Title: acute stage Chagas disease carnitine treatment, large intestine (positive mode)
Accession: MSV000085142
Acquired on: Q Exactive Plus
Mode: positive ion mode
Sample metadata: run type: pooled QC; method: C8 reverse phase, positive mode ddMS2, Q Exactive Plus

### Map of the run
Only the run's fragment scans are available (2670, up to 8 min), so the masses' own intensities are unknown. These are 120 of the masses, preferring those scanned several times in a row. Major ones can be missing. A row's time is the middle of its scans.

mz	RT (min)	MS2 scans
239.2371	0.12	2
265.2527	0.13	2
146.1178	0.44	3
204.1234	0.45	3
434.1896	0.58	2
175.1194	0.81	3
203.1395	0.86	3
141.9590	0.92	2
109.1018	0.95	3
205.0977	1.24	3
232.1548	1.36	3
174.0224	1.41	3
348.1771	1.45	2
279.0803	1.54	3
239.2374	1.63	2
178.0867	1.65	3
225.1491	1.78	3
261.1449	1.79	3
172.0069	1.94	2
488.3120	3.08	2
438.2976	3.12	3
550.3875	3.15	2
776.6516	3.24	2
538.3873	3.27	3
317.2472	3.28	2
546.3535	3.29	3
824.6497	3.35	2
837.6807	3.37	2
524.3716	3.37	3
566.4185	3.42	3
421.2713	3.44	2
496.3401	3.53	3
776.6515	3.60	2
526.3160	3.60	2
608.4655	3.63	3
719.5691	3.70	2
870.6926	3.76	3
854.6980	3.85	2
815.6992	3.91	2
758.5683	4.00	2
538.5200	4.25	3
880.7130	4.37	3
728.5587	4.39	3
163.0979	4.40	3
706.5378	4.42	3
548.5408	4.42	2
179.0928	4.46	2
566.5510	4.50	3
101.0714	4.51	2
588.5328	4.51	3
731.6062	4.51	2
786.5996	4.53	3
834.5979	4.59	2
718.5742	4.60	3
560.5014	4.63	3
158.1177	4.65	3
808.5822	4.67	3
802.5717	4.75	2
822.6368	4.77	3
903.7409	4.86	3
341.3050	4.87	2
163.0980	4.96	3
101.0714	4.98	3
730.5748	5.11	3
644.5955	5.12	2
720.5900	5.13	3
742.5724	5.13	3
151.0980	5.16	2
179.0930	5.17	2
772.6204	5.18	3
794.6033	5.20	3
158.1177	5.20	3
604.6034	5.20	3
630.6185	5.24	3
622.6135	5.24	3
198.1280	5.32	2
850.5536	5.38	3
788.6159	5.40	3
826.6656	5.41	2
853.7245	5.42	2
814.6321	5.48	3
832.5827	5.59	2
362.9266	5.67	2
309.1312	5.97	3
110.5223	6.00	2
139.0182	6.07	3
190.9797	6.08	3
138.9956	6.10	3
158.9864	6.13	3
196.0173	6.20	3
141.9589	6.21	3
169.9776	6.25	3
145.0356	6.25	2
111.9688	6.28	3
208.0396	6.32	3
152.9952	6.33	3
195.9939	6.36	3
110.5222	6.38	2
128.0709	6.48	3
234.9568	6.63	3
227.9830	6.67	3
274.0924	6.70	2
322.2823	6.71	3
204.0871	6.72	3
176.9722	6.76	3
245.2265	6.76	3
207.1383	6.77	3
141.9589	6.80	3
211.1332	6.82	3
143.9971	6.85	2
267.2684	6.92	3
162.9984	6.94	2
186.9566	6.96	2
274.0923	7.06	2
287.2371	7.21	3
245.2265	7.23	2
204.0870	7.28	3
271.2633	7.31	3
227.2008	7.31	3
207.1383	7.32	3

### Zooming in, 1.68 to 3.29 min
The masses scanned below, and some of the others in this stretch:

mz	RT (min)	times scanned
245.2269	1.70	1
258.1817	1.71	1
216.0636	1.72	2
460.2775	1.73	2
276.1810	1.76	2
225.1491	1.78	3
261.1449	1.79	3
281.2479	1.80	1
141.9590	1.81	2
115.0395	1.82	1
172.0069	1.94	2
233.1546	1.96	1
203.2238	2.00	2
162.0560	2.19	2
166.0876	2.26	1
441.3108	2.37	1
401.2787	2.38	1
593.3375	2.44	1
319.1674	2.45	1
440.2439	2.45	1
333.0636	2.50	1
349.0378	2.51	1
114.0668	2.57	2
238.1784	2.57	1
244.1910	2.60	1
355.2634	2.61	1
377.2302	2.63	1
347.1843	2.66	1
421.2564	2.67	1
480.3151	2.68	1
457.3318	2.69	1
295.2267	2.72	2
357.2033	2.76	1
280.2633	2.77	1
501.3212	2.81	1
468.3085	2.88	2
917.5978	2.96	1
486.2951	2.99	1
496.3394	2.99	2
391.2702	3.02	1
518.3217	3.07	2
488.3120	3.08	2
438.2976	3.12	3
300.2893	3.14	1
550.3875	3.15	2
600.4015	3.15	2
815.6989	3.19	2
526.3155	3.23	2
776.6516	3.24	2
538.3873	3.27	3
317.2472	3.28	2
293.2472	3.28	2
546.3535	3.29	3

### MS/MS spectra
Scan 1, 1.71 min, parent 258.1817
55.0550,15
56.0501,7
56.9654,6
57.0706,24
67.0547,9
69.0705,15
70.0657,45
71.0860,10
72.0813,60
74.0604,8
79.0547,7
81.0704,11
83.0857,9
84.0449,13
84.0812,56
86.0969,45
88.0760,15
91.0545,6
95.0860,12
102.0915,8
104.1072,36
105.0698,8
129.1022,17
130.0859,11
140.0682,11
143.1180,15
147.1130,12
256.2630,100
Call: Tentative composition C12H24N3O3+. Estimated probability 0.66.
Assigned peaks:
- 147.1130 = C6H15N2O2+ loss of C6H9NO
- 143.1180 = C7H15N2O+ loss of C5H9NO2
- 130.0859 = C6H12NO2+ loss of C6H12N2O
- 129.1022 = C6H13N2O+ loss of C6H11NO2
- 105.0698 = C8H9+
- 104.1072 = C5H14NO+ loss of C7H10N2O2
- 102.0915 = C5H12NO+ loss of C7H12N2O2
- 95.0860 = C7H11+ loss of C5H13N3O3
- 91.0545 = C7H7+
- 88.0760 = C4H10NO+ loss of C8H14N2O2
- 86.0969 = C5H12N+ loss of C7H12N2O3
- 84.0812 = C5H10N+ loss of C7H14N2O3
- 84.0449 = C4H6NO+ loss of C8H18N2O2
- 83.0857 = C6H11+ loss of C6H13N3O3
- 81.0704 = C6H9+ loss of C6H15N3O3
- 79.0547 = C6H7+ loss of C6H17N3O3
- 74.0604 = C3H8NO+ loss of C9H16N2O2
- 72.0813 = C4H10N+ loss of C8H14N2O3
- 71.0860 = C5H11+ loss of C7H13N3O3
- 70.0657 = C4H8N+ loss of C8H16N2O3
- 69.0705 = C5H9+ loss of C7H15N3O3
- 67.0547 = C5H7+ loss of C7H17N3O3
- 57.0706 = C4H9+
- 56.0501 = C3H6N+
- 55.0550 = C4H7+

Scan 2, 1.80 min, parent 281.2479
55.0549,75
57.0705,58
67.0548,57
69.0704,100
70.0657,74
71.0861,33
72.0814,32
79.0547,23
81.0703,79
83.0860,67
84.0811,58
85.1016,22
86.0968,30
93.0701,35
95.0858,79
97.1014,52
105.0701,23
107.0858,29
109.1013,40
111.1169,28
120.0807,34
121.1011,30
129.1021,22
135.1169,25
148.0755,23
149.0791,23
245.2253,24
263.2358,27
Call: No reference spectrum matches. No confident formula. Small ions: 135.1169 C10H15+, 121.1011 C9H13+, 111.1169 C8H15+, 109.1013 C8H13+, 107.0858 C8H11+, 97.1014 C7H13+, 95.0858 C7H11+, 93.0701 C7H9+, 85.1016 C6H13+, 83.0860 C6H11+, 81.0703 C6H9+, 79.0547 C6H7+, 72.0814 C4H10N+, 71.0861 C5H11+, 70.0657 C4H8N+, 69.0704 C5H9+, 67.0548 C5H7+, 57.0705 C4H9+, 55.0549 C4H7+.

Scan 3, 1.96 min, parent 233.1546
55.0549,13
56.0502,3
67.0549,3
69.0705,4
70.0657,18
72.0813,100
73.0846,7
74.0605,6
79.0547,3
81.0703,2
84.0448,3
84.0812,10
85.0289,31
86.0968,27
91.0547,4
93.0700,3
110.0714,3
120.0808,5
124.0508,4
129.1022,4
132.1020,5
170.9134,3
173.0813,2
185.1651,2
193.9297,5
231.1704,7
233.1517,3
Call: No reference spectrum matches. No confident formula. Small ions: 86.0968 C5H12N+, 85.0289 C4H5O2+, 84.0812 C5H10N+, 72.0813 C4H10N+, 70.0657 C4H8N+, 55.0549 C4H7+.

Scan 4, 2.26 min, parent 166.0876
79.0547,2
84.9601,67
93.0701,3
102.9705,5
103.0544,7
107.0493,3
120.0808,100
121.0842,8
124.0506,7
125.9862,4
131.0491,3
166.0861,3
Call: Tentatively Phenylalanine, NC(Cc1ccccc1)C(=O)O (C9H11NO2, [M+H]+). Estimated probability 0.56.
Possible structures for C9H11NO2 [M+H]+ (probability):
- 0.56 Phenylalanine, NC(Cc1ccccc1)C(=O)O
- 0.44 not listed
Assigned peaks:
- 166.0861 = precursor
- 120.0808 = C8H10N+ loss of CH2O2
- 103.0544 = C8H7+ loss of CH5NO2

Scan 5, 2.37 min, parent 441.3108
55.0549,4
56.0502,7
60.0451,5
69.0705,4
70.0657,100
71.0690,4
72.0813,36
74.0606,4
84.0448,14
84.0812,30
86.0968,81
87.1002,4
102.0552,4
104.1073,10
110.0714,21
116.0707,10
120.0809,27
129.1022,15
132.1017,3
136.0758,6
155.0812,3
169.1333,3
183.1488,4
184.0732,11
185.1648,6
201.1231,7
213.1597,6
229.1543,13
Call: C22H41N4O5+; most likely C22H40N4O5 as [M+H]+. No structure assigned. Estimated probability 0.95.
Assigned peaks:
- 229.1543 = C11H21N2O3+
- 213.1597 = C11H21N2O2+
- 201.1231 = C9H17N2O3+
- 185.1648 = C10H21N2O+
- 136.0758 = C8H10NO+
- 129.1022 = C6H13N2O+
- 120.0809 = C8H10N+
- 116.0707 = C5H10NO2+
- 110.0714 = C5H8N3+
- 104.1073 = C5H14NO+
- 102.0552 = C4H8NO2+
- 86.0968 = C5H12N+
- 84.0812 = C5H10N+
- 84.0448 = C4H6NO+
- 74.0606 = C3H8NO+
- 72.0813 = C4H10N+
- 70.0657 = C4H8N+
- 60.0451 = C2H6NO+
- 56.0502 = C3H6N+
- 55.0549 = C4H7+

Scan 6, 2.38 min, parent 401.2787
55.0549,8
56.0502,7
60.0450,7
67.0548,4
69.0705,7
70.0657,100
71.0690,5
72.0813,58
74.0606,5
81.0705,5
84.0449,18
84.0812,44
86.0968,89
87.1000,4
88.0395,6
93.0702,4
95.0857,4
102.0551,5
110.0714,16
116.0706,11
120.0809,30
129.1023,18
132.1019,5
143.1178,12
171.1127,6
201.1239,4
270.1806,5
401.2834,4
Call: C19H37N4O5+; most likely C19H36N4O5 as [M+H]+. No structure assigned. Estimated probability 0.94. Class: Polypeptides.
Assigned peaks:
- 270.1806 = C13H24N3O3+ loss of C6H13NO2
- 171.1127 = C8H15N2O2+
- 143.1178 = C7H15N2O+
- 132.1019 = C6H14NO2+
- 129.1023 = C6H13N2O+
- 120.0809 = C8H10N+
- 116.0706 = C5H10NO2+
- 110.0714 = C5H8N3+
- 102.0551 = C4H8NO2+
- 88.0395 = C3H6NO2+
- 86.0968 = C5H12N+
- 84.0812 = C5H10N+
- 84.0449 = C4H6NO+
- 81.0705 = C6H9+
- 74.0606 = C3H8NO+
- 72.0813 = C4H10N+
- 70.0657 = C4H8N+
- 69.0705 = C5H9+
- 60.0450 = C2H6NO+
- 56.0502 = C3H6N+
- 55.0549 = C4H7+

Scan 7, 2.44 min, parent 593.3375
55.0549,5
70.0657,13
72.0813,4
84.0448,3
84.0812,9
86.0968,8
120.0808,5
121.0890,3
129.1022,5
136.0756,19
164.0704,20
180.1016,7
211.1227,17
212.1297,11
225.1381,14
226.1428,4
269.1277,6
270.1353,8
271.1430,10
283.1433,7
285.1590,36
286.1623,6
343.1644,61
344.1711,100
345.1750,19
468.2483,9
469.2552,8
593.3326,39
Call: Tentative composition C33H45N4O6+. A better scan would help confirm this. Estimated probability 0.69.
Possible structures for C33H44N4O6 [M+H]+ (probability):
- 0.10 CCC1=C(C)C(CC2=NC(=Cc3[nH]c(CC4NC(=O)C(C)C4CC)c(C)c3CCC(=O)O)C(CCC(=O)O)=C2C)NC1=O (in silico)
- 0.90 not listed
Assigned peaks:
- 593.3326 = precursor
- 468.2483 = C26H34N3O5+ loss of C7H11NO
- 344.1711 = C14H24N4O6+•
- 343.1644 = C19H23N2O4+
- 285.1590 = C17H21N2O2+
- 283.1433 = C17H19N2O2+
- 270.1353 = C13H20NO5+
- 269.1277 = C16H17N2O2+
- 225.1381 = C15H17N2+
- 212.1297 = C11H18NO3+
- 211.1227 = C14H15N2+
- 180.1016 = C10H14NO2+
- 164.0704 = C9H10NO2+
- 136.0756 = C8H10NO+
- 129.1022 = C6H13N2O+
- 120.0808 = C8H10N+
- 86.0968 = C5H12N+
- 84.0812 = C5H10N+
- 70.0657 = C4H8N+
- 55.0549 = C4H7+

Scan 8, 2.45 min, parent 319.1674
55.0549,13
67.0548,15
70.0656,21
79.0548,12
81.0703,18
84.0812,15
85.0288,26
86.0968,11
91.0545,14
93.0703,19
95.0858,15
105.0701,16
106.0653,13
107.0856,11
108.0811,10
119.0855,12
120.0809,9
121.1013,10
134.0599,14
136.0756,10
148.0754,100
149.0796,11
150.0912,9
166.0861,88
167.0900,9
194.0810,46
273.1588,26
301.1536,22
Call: Tentative composition C17H23N2O4+. A better scan would help confirm this. Estimated probability 0.51.
Assigned peaks:
- 194.0810 = C10H12NO3+ loss of C7H11NO
- 166.0861 = C9H12NO2+ loss of C8H11NO2
- 150.0912 = C9H12NO+ loss of C8H11NO3
- 148.0754 = C9H10NO+ loss of C8H13NO3
- 136.0756 = C8H10NO+ loss of C9H13NO3
- 134.0599 = C8H8NO+ loss of C9H15NO3
- 121.1013 = C9H13+ loss of C8H10N2O4
- 120.0809 = C8H10N+ loss of C9H13NO4
- 119.0855 = C9H11+
- 108.0811 = C7H10N+
- 107.0856 = C8H11+
- 106.0653 = C7H8N+
- 105.0701 = C8H9+
- 95.0858 = C7H11+
- 93.0703 = C7H9+
- 91.0545 = C7H7+
- 86.0968 = C5H12N+
- 85.0288 = C4H5O2+
- 84.0812 = C5H10N+
- 81.0703 = C6H9+
- 79.0548 = C6H7+
- 70.0656 = C4H8N+
- 67.0548 = C5H7+
- 55.0549 = C4H7+

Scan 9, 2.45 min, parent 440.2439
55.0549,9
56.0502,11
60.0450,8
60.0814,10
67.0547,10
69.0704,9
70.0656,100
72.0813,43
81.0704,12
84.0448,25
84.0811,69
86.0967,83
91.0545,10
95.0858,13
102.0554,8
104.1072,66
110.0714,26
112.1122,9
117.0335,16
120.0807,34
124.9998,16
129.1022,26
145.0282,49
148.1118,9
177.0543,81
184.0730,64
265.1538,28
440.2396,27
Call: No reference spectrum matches. No confident formula. Small ions: 148.1118 C10H14N+, 120.0807 C8H10N+, 112.1122 C7H14N+, 110.0714 C5H8N3+, 104.1072 C5H14NO+, 102.0554 C4H8NO2+, 95.0858 C7H11+, 91.0545 C7H7+, 86.0967 C5H12N+, 84.0811 C5H10N+, 84.0448 C4H6NO+, 81.0704 C6H9+, 72.0813 C4H10N+, 70.0656 C4H8N+, 69.0704 C5H9+, 67.0547 C5H7+, 60.0814 C3H10N+, 60.0450 C2H6NO+, 56.0502 C3H6N+, 55.0549 C4H7+.

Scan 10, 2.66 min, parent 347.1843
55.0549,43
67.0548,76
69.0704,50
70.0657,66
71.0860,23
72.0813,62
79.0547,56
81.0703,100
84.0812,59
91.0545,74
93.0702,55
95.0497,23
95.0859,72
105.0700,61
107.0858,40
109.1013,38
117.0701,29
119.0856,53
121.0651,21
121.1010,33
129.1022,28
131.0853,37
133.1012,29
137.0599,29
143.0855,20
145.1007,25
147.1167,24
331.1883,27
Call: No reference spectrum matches. No confident formula. Small ions: 147.1167 C11H15+, 145.1007 C11H13+, 143.0855 C11H11+, 133.1012 C10H13+, 131.0853 C10H11+, 121.1010 C9H13+, 121.0651 C8H9O+, 119.0856 C9H11+, 117.0701 C9H9+, 109.1013 C8H13+, 107.0858 C8H11+, 105.0700 C8H9+, 95.0859 C7H11+, 95.0497 C6H7O+, 93.0702 C7H9+, 91.0545 C7H7+, 84.0812 C5H10N+, 81.0703 C6H9+, 79.0547 C6H7+, 72.0813 C4H10N+, 71.0860 C5H11+, 70.0657 C4H8N+, 69.0704 C5H9+, 67.0548 C5H7+, 55.0549 C4H7+.

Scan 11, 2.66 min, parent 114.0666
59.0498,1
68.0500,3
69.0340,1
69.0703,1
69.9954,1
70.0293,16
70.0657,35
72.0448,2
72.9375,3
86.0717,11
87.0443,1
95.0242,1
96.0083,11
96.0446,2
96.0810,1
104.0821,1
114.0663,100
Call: C4H8N3O+; most likely C4H7N3O as [M+H]+. No structure assigned.

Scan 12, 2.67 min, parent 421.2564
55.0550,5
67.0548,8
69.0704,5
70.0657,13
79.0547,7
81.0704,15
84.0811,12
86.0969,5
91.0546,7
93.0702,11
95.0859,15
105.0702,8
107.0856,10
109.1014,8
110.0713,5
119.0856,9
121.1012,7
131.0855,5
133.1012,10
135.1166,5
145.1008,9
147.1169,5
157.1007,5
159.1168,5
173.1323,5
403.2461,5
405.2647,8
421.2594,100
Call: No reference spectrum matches. Formula candidates: C20H33N6O4+ 0.15; C19H37N2O8+ 0.15. Losses from the precursor: H2O to 403.2461. Small ions: 173.1323 C13H17+, 159.1168 C12H15+, 157.1007 C12H13+, 147.1169 C11H15+, 145.1008 C11H13+, 135.1166 C10H15+, 133.1012 C10H13+, 131.0855 C10H11+, 121.1012 C9H13+, 119.0856 C9H11+, 110.0713 C5H8N3+, 109.1014 C8H13+, 107.0856 C8H11+, 105.0702 C8H9+, 95.0859 C7H11+, 93.0702 C7H9+, 91.0546 C7H7+, 86.0969 C5H12N+, 84.0811 C5H10N+, 81.0704 C6H9+, 79.0547 C6H7+, 70.0657 C4H8N+, 69.0704 C5H9+, 67.0548 C5H7+, 55.0550 C4H7+.

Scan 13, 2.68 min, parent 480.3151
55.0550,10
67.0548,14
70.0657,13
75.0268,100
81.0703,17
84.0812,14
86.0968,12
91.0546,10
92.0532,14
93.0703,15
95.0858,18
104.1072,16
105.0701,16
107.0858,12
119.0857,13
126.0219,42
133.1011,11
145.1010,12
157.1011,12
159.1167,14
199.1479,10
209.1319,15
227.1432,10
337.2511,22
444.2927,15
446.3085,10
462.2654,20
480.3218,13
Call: Ion formula C27H46NO4S+; adduct and structure open. Estimated probability 0.99. Class: Steroids and steroid derivatives.
Assigned peaks:
- 444.2927 = C27H42NO2S+ loss of 2 H2O
- 227.1432 = C16H19O+
- 209.1319 = C16H17+
- 199.1479 = C15H19+
- 159.1167 = C12H15+
- 157.1011 = C12H13+
- 145.1010 = C11H13+
- 133.1011 = C10H13+
- 126.0219 = C2H8NO3S+
- 119.0857 = C9H11+
- 107.0858 = C8H11+
- 105.0701 = C8H9+
- 104.1072 = C5H14NO+
- 95.0858 = C7H11+
- 93.0703 = C7H9+
- 92.0532 = C3H10NS+
- 91.0546 = C7H7+
- 86.0968 = C5H12N+
- 84.0812 = C5H10N+
- 81.0703 = C6H9+
- 75.0268 = C3H7S+
- 70.0657 = C4H8N+
- 67.0548 = C5H7+
- 55.0550 = C4H7+

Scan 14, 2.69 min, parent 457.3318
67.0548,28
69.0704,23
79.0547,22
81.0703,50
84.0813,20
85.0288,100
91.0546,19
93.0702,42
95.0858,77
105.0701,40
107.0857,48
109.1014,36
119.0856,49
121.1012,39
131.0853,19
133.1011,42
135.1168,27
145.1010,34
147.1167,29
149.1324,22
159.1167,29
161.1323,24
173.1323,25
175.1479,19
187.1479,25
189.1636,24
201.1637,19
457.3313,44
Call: Formula only (level 4): ion C29H45O4+; adduct uncertain.
Assigned peaks:
- 457.3313 = precursor
- 201.1637 = C15H21+
- 189.1636 = C14H21+
- 187.1479 = C14H19+
- 175.1479 = C13H19+
- 173.1323 = C13H17+
- 161.1323 = C12H17+
- 159.1167 = C12H15+
- 149.1324 = C11H17+
- 147.1167 = C11H15+
- 145.1010 = C11H13+
- 135.1168 = C10H15+
- 133.1011 = C10H13+
- 131.0853 = C10H11+
- 121.1012 = C9H13+
- 119.0856 = C9H11+
- 109.1014 = C8H13+
- 107.0857 = C8H11+
- 105.0701 = C8H9+
- 95.0858 = C7H11+
- 93.0702 = C7H9+
- 91.0546 = C7H7+
- 85.0288 = C4H5O2+
- 81.0703 = C6H9+
- 79.0547 = C6H7+
- 69.0704 = C5H9+
- 67.0548 = C5H7+

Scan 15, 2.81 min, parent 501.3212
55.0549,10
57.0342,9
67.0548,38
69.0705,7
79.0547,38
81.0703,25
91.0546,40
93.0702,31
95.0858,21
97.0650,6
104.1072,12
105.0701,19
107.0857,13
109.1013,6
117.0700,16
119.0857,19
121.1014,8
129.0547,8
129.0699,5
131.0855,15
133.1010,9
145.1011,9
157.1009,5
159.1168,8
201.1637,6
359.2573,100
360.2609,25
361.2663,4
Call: Ion formula C30H45O6+; adduct and structure open. Estimated probability 0.99.
Assigned peaks:
- 359.2573 = C23H35O3+ loss of C7H10O3
- 201.1637 = C15H21+
- 159.1168 = C12H15+
- 157.1009 = C12H13+
- 145.1011 = C11H13+
- 133.1010 = C10H13+
- 131.0855 = C10H11+
- 129.0699 = C10H9+
- 129.0547 = C6H9O3+
- 121.1014 = C9H13+
- 119.0857 = C9H11+
- 117.0700 = C9H9+
- 109.1013 = C8H13+
- 107.0857 = C8H11+
- 105.0701 = C8H9+
- 97.0650 = C6H9O+
- 95.0858 = C7H11+
- 93.0702 = C7H9+
- 91.0546 = C7H7+
- 81.0703 = C6H9+
- 79.0547 = C6H7+
- 69.0705 = C5H9+
- 67.0548 = C5H7+
- 57.0342 = C3H5O+
- 55.0549 = C4H7+

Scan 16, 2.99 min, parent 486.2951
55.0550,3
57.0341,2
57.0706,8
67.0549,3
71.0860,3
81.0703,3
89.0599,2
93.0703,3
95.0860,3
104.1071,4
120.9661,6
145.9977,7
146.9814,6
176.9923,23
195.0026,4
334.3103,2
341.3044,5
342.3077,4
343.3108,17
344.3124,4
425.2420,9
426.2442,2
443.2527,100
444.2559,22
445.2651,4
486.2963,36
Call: Ion formula C23H46NNaO6P+; adduct and structure open. Estimated probability 0.95.
Assigned peaks:
- 486.2963 = precursor
- 443.2527 = C21H41NaO6P+ loss of C2H5N
- 425.2420 = C21H39NaO5P+ loss of C2H7NO
- 341.3044 = C21H41O3+ loss of C2H5NNaO3P
- 176.9923 = C3H7NaO5P+
- 146.9814 = C2H5NaO4P+
- 145.9977 = C2H6NNaO3P+
- 57.0706 = C4H9+

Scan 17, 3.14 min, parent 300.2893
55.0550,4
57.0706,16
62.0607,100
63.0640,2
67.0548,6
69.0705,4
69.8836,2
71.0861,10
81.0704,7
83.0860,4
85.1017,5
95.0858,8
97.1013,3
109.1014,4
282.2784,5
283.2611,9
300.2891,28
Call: Putatively Palmitoylethanolamide (C18H37NO2, [M+H]+): CCCCCCCCCCCCCCCC(=O)NCCO Lipid shorthand: NAE 16:0. Chain, branch and double-bond positions are not determined. Compound class: Organic acids and derivatives > Carboximidic acids and derivatives.
Assigned peaks:
- 300.2891 = precursor
- 282.2784 = C18H36NO+ loss of H2O
- 109.1014 = C8H13+
- 97.1013 = C7H13+
- 95.0858 = C7H11+
- 85.1017 = C6H13+
- 83.0860 = C6H11+
- 81.0704 = C6H9+
- 71.0861 = C5H11+
- 69.0705 = C5H9+
- 67.0548 = C5H7+
- 62.0607 = C2H8NO+
- 57.0706 = C4H9+
- 55.0550 = C4H7+

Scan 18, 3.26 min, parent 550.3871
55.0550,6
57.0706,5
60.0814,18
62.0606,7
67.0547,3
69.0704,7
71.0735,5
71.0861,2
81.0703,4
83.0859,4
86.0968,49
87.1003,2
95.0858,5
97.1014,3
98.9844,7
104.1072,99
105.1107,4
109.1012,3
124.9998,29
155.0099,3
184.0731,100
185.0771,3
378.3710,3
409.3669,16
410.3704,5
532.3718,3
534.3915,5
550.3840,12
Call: Ion formula C28H57NO7P+; adduct and structure open. Estimated probability 1.00. Class: Glycerophospholipids.
Assigned peaks:
- 550.3840 = precursor
- 409.3669 = C26H49O3+ loss of C2H8NO4P
- 184.0731 = C5H15NO4P+
- 124.9998 = C2H6O4P+
- 104.1072 = C5H14NO+
- 98.9844 = H4O4P+
- 95.0858 = C7H11+
- 86.0968 = C5H12N+
- 83.0859 = C6H11+
- 81.0703 = C6H9+
- 69.0704 = C5H9+
- 62.0606 = C2H8NO+
- 60.0814 = C3H10N+
- 57.0706 = C4H9+
- 55.0550 = C4H7+

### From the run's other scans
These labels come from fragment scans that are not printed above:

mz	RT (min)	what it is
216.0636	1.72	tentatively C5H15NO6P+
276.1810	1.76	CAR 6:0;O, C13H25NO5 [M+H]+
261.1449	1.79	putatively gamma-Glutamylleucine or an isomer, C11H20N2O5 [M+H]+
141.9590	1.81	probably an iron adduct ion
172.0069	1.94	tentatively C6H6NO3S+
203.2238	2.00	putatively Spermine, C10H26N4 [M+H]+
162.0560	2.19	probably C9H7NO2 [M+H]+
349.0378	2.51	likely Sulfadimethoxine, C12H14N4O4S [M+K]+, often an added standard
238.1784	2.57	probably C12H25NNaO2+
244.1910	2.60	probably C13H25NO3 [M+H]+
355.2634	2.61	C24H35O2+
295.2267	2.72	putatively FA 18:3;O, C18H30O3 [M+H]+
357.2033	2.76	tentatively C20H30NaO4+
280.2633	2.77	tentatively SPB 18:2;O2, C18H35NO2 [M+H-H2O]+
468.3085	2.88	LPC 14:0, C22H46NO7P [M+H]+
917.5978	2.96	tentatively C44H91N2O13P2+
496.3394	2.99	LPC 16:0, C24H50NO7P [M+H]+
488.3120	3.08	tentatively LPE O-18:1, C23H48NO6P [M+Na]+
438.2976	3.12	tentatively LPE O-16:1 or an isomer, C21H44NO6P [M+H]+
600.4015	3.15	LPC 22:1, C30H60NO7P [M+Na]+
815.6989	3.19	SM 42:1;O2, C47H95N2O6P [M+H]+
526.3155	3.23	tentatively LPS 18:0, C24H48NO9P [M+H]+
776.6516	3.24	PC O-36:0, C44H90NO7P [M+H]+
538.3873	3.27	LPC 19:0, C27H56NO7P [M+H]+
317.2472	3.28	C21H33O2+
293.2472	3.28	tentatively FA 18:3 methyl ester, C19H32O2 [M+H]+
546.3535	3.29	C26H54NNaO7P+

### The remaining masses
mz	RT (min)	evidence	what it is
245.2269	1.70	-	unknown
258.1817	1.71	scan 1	tentatively C12H24N3O3+
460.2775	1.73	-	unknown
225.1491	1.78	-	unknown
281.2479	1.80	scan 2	unknown
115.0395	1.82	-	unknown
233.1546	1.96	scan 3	unknown
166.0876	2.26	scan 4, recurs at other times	tentatively Phenylalanine, C9H11NO2 [M+H]+ (perhaps background, or a peak's tail)
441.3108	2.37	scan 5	probably C22H40N4O5 [M+H]+
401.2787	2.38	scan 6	probably C19H36N4O5 [M+H]+
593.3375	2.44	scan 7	tentatively C33H45N4O6+
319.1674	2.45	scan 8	tentatively C17H23N2O4+
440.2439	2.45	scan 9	unknown
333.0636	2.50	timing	probably [M+Na]+ of the molecule that gives 349.0378 (likely Sulfadimethoxine), often an added standard
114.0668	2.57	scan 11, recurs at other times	probably C4H7N3O [M+H]+ (perhaps background, or a peak's tail)
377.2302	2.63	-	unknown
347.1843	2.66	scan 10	unknown
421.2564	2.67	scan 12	unknown
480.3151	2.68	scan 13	C27H46NO4S+
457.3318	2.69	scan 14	C29H45O4+
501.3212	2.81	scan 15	C30H45O6+
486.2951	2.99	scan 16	C23H46NNaO6P+
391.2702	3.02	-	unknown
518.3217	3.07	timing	probably [M+Na]+ of the molecule that gives 496.3394 (LPC 16:0)
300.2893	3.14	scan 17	putatively Palmitoylethanolamide or an isomer, C18H37NO2 [M+H]+
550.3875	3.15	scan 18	C28H57NO7P+

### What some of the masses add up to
- At 2.51 min, 2 masses probably come from one molecule, likely Sulfadimethoxine (C12H14N4O4S), often an added standard: 349.0378 [M+K]+ and 333.0636 [M+Na]+.
- At 2.99 min, 2 masses probably come from one molecule, LPC 16:0 (C24H50NO7P): 496.3394 [M+H]+ and 518.3217 [M+Na]+.